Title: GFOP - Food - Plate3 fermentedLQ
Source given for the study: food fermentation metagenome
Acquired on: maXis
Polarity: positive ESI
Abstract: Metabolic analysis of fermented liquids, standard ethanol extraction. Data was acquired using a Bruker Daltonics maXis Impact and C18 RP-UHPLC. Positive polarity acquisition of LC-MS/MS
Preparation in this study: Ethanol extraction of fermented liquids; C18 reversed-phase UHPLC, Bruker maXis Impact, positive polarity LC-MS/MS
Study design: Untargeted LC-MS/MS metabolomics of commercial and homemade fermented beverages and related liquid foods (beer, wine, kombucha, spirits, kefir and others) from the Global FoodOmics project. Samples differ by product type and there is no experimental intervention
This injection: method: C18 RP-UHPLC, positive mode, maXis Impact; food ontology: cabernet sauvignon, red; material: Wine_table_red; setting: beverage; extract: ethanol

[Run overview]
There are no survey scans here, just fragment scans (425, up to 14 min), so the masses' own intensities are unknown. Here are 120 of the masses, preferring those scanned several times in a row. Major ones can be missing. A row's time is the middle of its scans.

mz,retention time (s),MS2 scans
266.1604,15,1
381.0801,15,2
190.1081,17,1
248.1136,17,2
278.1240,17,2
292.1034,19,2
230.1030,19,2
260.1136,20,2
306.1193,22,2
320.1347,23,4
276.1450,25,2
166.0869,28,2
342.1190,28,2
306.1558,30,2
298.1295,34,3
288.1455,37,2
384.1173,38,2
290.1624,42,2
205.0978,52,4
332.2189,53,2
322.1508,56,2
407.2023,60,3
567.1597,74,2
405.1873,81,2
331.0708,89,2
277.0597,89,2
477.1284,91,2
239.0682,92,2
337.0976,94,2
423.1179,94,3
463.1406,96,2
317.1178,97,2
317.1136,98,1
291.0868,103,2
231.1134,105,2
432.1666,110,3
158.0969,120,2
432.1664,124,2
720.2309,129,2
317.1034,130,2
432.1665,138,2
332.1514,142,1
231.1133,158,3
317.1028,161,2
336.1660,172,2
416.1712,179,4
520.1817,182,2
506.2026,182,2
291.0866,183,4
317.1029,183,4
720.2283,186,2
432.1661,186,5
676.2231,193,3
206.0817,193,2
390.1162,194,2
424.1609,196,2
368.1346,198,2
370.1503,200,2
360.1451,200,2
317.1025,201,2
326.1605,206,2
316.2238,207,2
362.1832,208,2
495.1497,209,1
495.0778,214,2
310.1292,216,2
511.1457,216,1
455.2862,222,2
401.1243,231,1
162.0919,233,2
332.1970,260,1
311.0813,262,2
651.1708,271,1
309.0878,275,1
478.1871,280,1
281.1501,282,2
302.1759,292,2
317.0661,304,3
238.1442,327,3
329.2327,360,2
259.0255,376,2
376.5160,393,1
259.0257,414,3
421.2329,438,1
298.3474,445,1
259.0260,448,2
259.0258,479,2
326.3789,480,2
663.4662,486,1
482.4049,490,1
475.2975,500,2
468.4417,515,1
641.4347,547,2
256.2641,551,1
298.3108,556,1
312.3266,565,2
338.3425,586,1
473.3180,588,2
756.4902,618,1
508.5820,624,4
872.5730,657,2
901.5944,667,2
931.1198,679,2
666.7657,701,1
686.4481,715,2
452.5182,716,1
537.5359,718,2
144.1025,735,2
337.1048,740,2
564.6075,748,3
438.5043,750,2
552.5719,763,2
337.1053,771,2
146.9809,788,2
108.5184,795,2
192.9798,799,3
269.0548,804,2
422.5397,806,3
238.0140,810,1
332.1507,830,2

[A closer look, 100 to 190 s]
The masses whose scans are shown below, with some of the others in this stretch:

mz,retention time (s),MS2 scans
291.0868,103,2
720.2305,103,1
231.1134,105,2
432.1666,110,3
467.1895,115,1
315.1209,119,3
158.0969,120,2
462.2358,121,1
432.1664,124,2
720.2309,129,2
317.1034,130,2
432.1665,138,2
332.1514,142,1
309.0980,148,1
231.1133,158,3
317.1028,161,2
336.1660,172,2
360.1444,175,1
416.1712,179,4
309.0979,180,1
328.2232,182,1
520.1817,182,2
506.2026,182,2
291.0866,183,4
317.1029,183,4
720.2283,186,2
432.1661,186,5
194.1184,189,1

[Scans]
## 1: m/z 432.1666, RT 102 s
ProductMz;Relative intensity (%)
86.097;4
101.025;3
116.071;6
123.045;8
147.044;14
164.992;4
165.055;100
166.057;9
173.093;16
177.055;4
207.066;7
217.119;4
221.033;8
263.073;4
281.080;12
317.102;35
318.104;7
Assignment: Tentative composition C22H26NO8+.
Peaks: 116.071 C5H10NO2+ | 123.045 C7H7O2+ | 147.044 C9H7O2+ | 165.055 C9H9O3+ | 177.055 C10H9O3+ | 207.066 C11H11O4+ | 317.102 C17H17O6+

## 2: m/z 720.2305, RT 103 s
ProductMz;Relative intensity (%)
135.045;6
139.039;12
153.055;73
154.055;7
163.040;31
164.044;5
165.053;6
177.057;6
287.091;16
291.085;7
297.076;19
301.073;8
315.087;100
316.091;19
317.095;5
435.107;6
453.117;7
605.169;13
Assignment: Tentative composition C37H38NO14+.
Peaks: 135.045 C8H7O2+ | 139.039 C7H7O3+ | 153.055 C8H9O3+ | 163.040 C9H7O3+ | 297.076 C17H13O5+ | 301.073 C16H13O6+ | 315.087 C17H15O6+ | 605.169 C32H29O12+

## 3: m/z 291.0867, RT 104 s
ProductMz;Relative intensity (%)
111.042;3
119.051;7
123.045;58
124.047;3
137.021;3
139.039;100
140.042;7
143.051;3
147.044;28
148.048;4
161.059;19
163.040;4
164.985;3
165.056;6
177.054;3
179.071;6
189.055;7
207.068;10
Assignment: Neutral formula C15H14O6 ([M+H]+); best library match epicatechin, SMILES c1c(O)cc2c(c1O)CC(O)C(c1ccc(O)c(O)c1)O2. Could also be 3`,4,4`,5,7-Pentahydroxyflavan (Oc1cc(O)c2c(c1)OC(c1ccc(O)c(O)c1)CC2O). Belongs to Phenylpropanoids and polyketides / Flavonoids.
Peaks: 123.045 C7H7O2+ | 139.039 C7H7O3+ | 147.044 C9H7O2+ | 161.059 C10H9O2+ | 163.040 C9H7O3+ | 179.071 C10H11O3+ | 189.055 C11H9O3+

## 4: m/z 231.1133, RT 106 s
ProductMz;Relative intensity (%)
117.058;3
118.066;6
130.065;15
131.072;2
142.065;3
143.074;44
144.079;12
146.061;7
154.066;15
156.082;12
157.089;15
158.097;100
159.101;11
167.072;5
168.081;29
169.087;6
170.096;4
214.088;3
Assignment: [M+H]+ of Tetrahydroharman-3-carboxylic acid (C13H14N2O2); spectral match. CC1NC(C(=O)O)Cc2c1[nH]c1ccccc21. Compound class: Harmala alkaloids.
Peaks: 118.066 C8H8N+ | 130.065 C9H8N+ indolylmethyl (quinolinium) | 143.074 C10H9N+• | 146.061 C9H8NO+ (loss of C4H7NO) | 154.066 C11H8N+ (loss of C2H7NO2) | 156.082 C11H10N+ (loss of C2H5NO2) | 157.089 C11H11N+• | 158.097 C11H12N+ (loss of C2H3NO2) | 168.081 C12H10N+ (loss of CH5NO2) | 214.088 C13H12NO2+ (loss of NH3)

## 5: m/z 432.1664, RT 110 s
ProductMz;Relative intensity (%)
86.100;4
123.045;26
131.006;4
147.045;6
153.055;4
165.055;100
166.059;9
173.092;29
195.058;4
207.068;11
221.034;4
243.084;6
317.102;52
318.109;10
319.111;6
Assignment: Tentative composition C22H26NO8+.
Peaks: 123.045 C7H7O2+ | 147.045 C9H7O2+ | 165.055 C9H9O3+ | 207.068 C14H9NO+• | 317.102 C17H17O6+

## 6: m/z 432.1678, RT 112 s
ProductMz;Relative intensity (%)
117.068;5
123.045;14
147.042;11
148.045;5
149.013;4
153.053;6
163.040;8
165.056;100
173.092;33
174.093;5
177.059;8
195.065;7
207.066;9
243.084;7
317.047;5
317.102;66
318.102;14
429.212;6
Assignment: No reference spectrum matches. Formula: undetermined. Low-mass fragments fit 173.092 C7H13N2O3+, 123.045 C7H7O2+.

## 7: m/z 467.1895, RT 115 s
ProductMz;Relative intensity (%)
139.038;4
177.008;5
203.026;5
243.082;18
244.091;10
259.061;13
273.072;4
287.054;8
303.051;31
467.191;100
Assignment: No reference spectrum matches. Formula: undetermined.

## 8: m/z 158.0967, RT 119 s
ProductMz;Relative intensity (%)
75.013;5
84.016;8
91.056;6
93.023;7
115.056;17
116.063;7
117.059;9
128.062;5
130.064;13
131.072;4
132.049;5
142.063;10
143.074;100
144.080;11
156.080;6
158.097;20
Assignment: C11H12N+; most likely C11H11N as [M+H]+. No structure assigned. A better scan would help confirm this.
Peaks: 143.074 C10H9N+• | 158.097 C11H12N+ (precursor)
Ranked candidates for C11H11N [M+H]+: 4-ethylquinoline, CCc1ccnc2ccccc12 (0.11) | not listed (0.89)

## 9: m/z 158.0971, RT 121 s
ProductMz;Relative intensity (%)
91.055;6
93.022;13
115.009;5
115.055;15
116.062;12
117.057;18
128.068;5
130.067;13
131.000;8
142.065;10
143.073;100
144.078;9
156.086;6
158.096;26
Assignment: C11H12N+; most likely C11H11N as [M+H]+. No structure assigned.
Peaks: 91.055 C7H7+ (loss of C4H5N) | 115.055 C9H7+ (loss of C2H5N) | 116.062 C9H8+• | 117.057 C8H7N+• | 142.065 C10H8N+ (loss of CH4) | 143.073 C10H9N+• | 158.096 C11H12N+ (precursor)

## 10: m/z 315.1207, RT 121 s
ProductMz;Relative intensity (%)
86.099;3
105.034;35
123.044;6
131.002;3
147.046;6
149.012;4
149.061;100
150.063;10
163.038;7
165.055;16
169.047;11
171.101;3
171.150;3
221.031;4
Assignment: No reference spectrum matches. Formula: undetermined.

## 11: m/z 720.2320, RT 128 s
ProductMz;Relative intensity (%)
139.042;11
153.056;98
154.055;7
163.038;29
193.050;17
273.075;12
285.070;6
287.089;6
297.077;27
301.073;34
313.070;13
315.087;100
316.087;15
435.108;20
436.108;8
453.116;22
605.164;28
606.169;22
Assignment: Tentative composition C37H38NO14+.
Peaks: 153.056 C8H9O3+ | 193.050 C10H9O4+ | 297.077 C17H13O5+ | 301.073 C16H13O6+ | 315.087 C17H15O6+ | 435.108 C24H19O8+

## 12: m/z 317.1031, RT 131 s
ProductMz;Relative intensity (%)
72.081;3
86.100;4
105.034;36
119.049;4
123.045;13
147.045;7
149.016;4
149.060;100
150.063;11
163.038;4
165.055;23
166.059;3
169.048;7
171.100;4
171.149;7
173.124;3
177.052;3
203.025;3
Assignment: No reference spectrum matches. Formula: undetermined. Low-mass fragments fit 123.045 C7H7O2+.

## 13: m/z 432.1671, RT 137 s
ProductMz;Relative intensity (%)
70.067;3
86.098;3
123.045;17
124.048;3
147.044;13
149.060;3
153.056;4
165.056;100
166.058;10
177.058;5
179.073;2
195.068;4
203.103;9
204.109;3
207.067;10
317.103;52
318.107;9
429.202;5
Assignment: Tentative composition C22H26NO8+.
Peaks: 123.045 C7H7O2+ | 147.044 C9H7O2+ | 153.056 C8H9O3+ | 165.056 C9H9O3+ | 207.067 C11H11O4+ | 317.103 C17H17O6+

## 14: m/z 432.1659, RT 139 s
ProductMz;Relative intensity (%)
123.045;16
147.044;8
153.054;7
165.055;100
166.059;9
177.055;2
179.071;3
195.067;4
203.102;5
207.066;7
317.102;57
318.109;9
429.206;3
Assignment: Tentative composition C22H26NO8+.
Peaks: 123.045 C7H7O2+ | 147.044 C9H7O2+ | 165.055 C9H9O3+ | 207.066 C11H11O4+ | 317.102 C17H17O6+

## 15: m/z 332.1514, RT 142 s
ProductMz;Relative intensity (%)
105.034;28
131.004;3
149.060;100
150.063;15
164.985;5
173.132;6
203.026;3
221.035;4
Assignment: Diethylene glycol dibenzoate, O=C(OCCOCCOC(=O)c1ccccc1)c1ccccc1; C18H18O5, [M+NH4]+. No standard was run. Likely class: Benzene and substituted derivatives.
Peaks: 105.034 C7H5O+ benzoyl | 149.060 C9H9O2+
Ranked candidates for C18H18O5 [M+NH4]+: Diethylene glycol dibenzoate, O=C(OCCOCCOC(=O)c1ccccc1)c1ccccc1 (0.97) | not listed (0.03)

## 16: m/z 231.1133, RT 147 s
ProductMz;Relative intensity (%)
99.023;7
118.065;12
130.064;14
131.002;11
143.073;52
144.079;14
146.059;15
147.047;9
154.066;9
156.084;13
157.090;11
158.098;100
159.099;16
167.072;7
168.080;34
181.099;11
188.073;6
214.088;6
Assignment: [M+H]+ of C13H14N2O2, probably Tetrahydroharman-3-carboxylic acid, CC1NC(C(=O)O)Cc2c1[nH]c1ccccc21. Likely class: Harmala alkaloids. A better scan would help confirm this.
Peaks: 118.065 C8H8N+ | 143.073 C10H9N+• | 154.066 C11H8N+ (loss of C2H7NO2) | 157.090 C11H11N+• | 158.098 C11H12N+ (loss of C2H3NO2) | 168.080 C12H10N+ (loss of CH5NO2)
Ranked candidates for C13H14N2O2 [M+H]+: Tetrahydroharman-3-carboxylic acid, CC1NC(C(=O)O)Cc2c1[nH]c1ccccc21 (0.80) | not listed (0.20)

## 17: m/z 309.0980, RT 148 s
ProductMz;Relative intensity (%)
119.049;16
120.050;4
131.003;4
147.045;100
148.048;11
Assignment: Tentative composition C15H17O7+. A better scan would help confirm this.
Peaks: 119.049 C8H7O+ | 147.045 C9H7O2+

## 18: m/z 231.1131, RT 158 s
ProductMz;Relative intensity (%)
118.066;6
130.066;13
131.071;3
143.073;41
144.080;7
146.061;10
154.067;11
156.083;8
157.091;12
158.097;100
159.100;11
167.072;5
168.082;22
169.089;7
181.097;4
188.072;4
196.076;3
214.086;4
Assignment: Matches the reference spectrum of Tetrahydroharman-3-carboxylic acid. Formula C13H14N2O2, ion [M+H]+, structure [nH]1c2c(c3ccccc13)CC(C(=O)O)NC2C. Isomers are not excluded.
Peaks: 118.066 C8H8N+ | 130.066 C9H8N+ indolylmethyl (quinolinium) | 143.073 C10H9N+• | 146.061 C9H8NO+ (loss of C4H7NO) | 154.067 C11H8N+ (loss of C2H7NO2) | 158.097 C11H12N+ (loss of C2H3NO2) | 168.082 C12H10N+ (loss of CH5NO2) | 188.072 C11H10NO2+ (loss of C2H5N) | 196.076 C13H10NO+ (loss of H2O + NH3) | 214.086 C13H12NO2+ (loss of NH3)

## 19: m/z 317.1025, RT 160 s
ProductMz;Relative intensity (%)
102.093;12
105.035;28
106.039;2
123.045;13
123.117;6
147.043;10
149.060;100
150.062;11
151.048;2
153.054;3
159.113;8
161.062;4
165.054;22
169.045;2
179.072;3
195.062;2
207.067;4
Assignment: Tentative composition C17H17O6+. This spectrum alone may not be enough to confirm it.
Peaks: 123.045 C7H7O2+ | 149.060 C9H9O2+

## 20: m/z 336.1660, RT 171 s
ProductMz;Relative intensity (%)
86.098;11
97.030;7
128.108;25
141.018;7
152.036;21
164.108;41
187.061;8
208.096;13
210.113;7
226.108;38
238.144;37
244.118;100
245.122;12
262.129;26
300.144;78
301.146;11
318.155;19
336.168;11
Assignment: C14H26NO8+; most likely C14H25NO8 as [M+H]+. No structure assigned.
Peaks: 97.030 C5H5O2+ | 128.108 C7H14NO+ | 141.018 C6H5O4+ | 152.036 C7H6NO3+ | 164.108 C10H14NO+ | 187.061 C8H11O5+ | 210.113 C11H16NO3+ | 226.108 C11H16NO4+ | 238.144 C13H20NO3+ | 244.118 C11H18NO5+ (loss of C3H8O3) | 262.129 C11H20NO6+ (loss of C3H6O2) | 300.144 C14H22NO6+ (loss of 2 H2O) | 318.155 C14H24NO7+ (loss of H2O) | 336.168 C14H26NO8+ (precursor)

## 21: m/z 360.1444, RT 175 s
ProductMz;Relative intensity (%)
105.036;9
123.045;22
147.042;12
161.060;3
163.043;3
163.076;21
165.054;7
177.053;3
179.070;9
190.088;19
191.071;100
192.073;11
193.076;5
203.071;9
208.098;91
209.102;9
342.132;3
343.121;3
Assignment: C19H22NO6+; most likely C19H21NO6 as [M+H]+. No structure assigned. Likely class: Flavonoids.
Peaks: 123.045 C7H7O2+ | 163.076 C10H11O2+ | 179.070 C10H11O3+ | 191.071 C11H11O3+ | 203.071 C12H11O3+ | 208.098 C11H14NO3+
Ranked candidates for C19H21NO6 [M+H]+: Oc1ccc(C2Oc3cc(O)c(C4CCCN4)c(O)c3CC2O)cc1O (in silico) (0.12) | Oc1ccc(C2Oc3c(c(O)cc(O)c3C3CCCN3)CC2O)cc1O (in silico) (0.03) | not listed (0.85)

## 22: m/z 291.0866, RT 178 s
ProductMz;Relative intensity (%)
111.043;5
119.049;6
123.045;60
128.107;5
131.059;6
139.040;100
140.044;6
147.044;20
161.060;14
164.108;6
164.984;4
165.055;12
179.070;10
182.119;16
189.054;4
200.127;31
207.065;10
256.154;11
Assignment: Likely epicatechin, Oc1cc(O)c2c(c1)OC(c1ccc(O)c(O)c1)C(O)C2 or a close isomer (C15H14O6, [M+H]+).
Peaks: 119.049 C8H7O+ | 123.045 C7H7O2+ | 139.040 C7H7O3+ | 147.044 C9H7O2+ | 161.060 C10H9O2+ | 165.055 C9H9O3+ | 179.070 C10H11O3+ | 189.054 C11H9O3+ | 207.065 C11H11O4+ (loss of C4H4O2)
Ranked candidates for C15H14O6 [M+H]+: epicatechin, Oc1cc(O)c2c(c1)OC(c1ccc(O)c(O)c1)C(O)C2 (0.40) | not listed (0.60)

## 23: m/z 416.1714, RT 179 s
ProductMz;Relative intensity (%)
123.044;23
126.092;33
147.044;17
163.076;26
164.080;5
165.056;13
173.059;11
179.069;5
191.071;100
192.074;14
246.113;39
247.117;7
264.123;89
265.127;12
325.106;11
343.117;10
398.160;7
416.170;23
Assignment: C22H26NO7+; most likely C22H25NO7 as [M+H]+. No structure assigned. Likely class: Flavonoids.
Peaks: 123.044 C7H7O2+ | 126.092 C7H12NO+ | 147.044 C9H7O2+ | 163.076 C10H11O2+ | 165.056 C9H9O3+ | 191.071 C11H11O3+ | 246.113 C14H16NO3+ | 264.123 C14H18NO4+ | 398.160 C22H24NO6+ (loss of H2O) | 416.170 C22H26NO7+ (precursor)

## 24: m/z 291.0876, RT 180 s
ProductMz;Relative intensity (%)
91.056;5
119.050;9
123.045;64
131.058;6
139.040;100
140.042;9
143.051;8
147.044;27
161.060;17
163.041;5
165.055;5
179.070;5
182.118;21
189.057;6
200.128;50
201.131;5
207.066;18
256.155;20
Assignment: Tentatively epicatechin, Oc1cc(O)c2c(c1)OC(c1ccc(O)c(O)c1)C(O)C2 (C15H14O6, [M+H]+).
Peaks: 119.050 C8H7O+ | 123.045 C7H7O2+ | 139.040 C7H7O3+ | 147.044 C9H7O2+ | 161.060 C10H9O2+ | 165.055 C9H9O3+ | 179.070 C10H11O3+ | 207.066 C11H11O4+ (loss of C4H4O2)
Ranked candidates for C15H14O6 [M+H]+: epicatechin, Oc1cc(O)c2c(c1)OC(c1ccc(O)c(O)c1)C(O)C2 (0.56) | 3`,4,4`,5,7-Pentahydroxyflavan, Oc1cc(O)c2c(c1)OC(c1ccc(O)c(O)c1)CC2O (0.06) | not listed (0.38)

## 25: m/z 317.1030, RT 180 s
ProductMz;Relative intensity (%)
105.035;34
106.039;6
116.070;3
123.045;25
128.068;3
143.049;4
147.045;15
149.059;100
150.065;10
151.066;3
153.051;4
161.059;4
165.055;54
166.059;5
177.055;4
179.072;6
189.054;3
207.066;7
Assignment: C17H17O6+; most likely C17H16O6 as [M+H]+. No structure assigned. A better scan would help confirm this.
Peaks: 123.045 C7H7O2+ | 143.049 C10H7O+ | 147.045 C9H7O2+ | 149.059 C9H9O2+ | 165.055 C9H9O3+ | 207.066 C11H11O4+

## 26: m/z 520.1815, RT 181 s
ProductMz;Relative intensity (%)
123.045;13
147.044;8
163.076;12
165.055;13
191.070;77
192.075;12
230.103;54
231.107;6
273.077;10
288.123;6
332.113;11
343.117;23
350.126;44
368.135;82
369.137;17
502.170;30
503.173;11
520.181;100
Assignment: C25H30NO11+; most likely C25H29NO11 as [M+H]+. No structure assigned.
Peaks: 123.045 C7H7O2+ | 147.044 C9H7O2+ | 163.076 C10H11O2+ | 165.055 C9H9O3+ | 191.070 C11H11O3+ | 230.103 C10H16NO5+ | 273.077 C15H13O5+ | 332.113 C17H18NO6+ | 368.135 C17H22NO8+ | 502.170 C25H28NO10+ (loss of H2O) | 520.181 C25H30NO11+ (precursor)

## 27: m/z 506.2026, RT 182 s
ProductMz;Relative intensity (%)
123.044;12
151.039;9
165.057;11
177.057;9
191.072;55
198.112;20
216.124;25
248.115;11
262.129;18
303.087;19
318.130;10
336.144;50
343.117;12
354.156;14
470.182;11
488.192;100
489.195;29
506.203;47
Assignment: C25H32NO10+; most likely C25H31NO10 as [M+H]+. No structure assigned.
Peaks: 123.044 C7H7O2+ | 151.039 C8H7O3+ | 165.057 C12H7N+• | 191.072 C11H11O3+ | 198.112 C10H16NO3+ | 216.124 C10H18NO4+ | 262.129 C11H20NO6+ | 303.087 C16H15O6+ | 336.144 C17H22NO6+ | 354.156 C17H24NO7+ | 470.182 C25H28NO8+ (loss of 2 H2O) | 488.192 C25H30NO9+ (loss of H2O) | 506.203 C25H32NO10+ (precursor)

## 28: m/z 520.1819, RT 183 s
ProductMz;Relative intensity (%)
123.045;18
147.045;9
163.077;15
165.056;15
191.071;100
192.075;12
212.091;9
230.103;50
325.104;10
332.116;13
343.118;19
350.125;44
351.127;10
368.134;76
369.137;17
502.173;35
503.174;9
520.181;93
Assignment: C25H30NO11+; most likely C25H29NO11 as [M+H]+. No structure assigned.
Peaks: 123.045 C7H7O2+ | 147.045 C9H7O2+ | 163.077 C10H11O2+ | 191.071 C11H11O3+ | 230.103 C10H16NO5+ | 343.118 C19H19O6+ | 350.125 C17H20NO7+ | 368.134 C17H22NO8+ | 502.173 C25H28NO10+ (loss of H2O) | 520.181 C25H30NO11+ (precursor)

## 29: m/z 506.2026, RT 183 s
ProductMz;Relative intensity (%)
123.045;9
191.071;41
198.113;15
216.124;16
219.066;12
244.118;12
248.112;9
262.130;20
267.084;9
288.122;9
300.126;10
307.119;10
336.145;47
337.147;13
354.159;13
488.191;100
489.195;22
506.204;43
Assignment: C25H32NO10+; most likely C25H31NO10 as [M+H]+. No structure assigned.
Peaks: 123.045 C7H7O2+ | 191.071 C11H11O3+ | 198.113 C10H16NO3+ | 216.124 C10H18NO4+ | 219.066 C12H11O4+ | 244.118 C11H18NO5+ | 262.130 C11H20NO6+ | 307.119 C16H19O6+ | 336.145 C17H22NO6+ | 488.191 C25H30NO9+ (loss of H2O) | 506.204 C25H32NO10+ (precursor)

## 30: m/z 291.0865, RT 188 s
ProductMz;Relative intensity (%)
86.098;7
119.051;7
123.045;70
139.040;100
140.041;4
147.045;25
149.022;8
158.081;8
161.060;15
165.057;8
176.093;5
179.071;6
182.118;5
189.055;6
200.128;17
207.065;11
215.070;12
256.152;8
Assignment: Likely epicatechin, Oc1cc(O)c2c(c1)OC(c1ccc(O)c(O)c1)C(O)C2 or a close isomer (C15H14O6, [M+H]+). Likely class: Flavonoids.
Peaks: 123.045 C7H7O2+ | 139.040 C7H7O3+ | 147.045 C9H7O2+ | 161.060 C10H9O2+ | 179.071 C10H11O3+ | 189.055 C11H9O3+ | 215.070 C13H11O3+ (loss of C2H4O3)
Ranked candidates for C15H14O6 [M+H]+: epicatechin, Oc1cc(O)c2c(c1)OC(c1ccc(O)c(O)c1)C(O)C2 (0.40) | not listed (0.60)

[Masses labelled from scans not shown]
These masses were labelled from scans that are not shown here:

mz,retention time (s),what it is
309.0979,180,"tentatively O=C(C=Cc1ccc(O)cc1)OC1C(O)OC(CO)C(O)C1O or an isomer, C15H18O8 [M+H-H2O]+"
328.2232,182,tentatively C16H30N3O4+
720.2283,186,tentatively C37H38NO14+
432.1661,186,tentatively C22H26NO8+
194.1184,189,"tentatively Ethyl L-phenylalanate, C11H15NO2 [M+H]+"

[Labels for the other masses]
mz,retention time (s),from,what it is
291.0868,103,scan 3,"putatively epicatechin or an isomer, C15H14O6 [M+H]+"
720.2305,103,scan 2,tentatively C37H38NO14+
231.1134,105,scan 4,"putatively Tetrahydroharman-3-carboxylic acid, C13H14N2O2 [M+H]+"
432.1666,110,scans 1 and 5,tentatively C22H26NO8+
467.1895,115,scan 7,unknown
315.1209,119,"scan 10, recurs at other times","unknown (perhaps background, or a peak's tail)"
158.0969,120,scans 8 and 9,probably C11H11N [M+H]+
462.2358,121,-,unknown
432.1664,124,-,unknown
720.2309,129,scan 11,tentatively C37H38NO14+
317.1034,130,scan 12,unknown
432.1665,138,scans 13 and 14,tentatively C22H26NO8+
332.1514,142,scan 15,"Diethylene glycol dibenzoate, C18H18O5 [M+NH4]+, usually a lab contaminant"
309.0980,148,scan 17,tentatively C15H17O7+
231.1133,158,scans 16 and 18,"likely Tetrahydroharman-3-carboxylic acid, C13H14N2O2 [M+H]+"
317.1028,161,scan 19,tentatively C17H17O6+
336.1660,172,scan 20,probably C14H25NO8 [M+H]+
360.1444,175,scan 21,probably C19H21NO6 [M+H]+
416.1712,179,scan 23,probably C22H25NO7 [M+H]+
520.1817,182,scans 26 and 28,probably C25H29NO11 [M+H]+
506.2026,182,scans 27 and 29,probably C25H31NO10 [M+H]+
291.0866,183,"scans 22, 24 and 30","likely epicatechin or an isomer, C15H14O6 [M+H]+"
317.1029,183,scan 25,probably C17H16O6 [M+H]+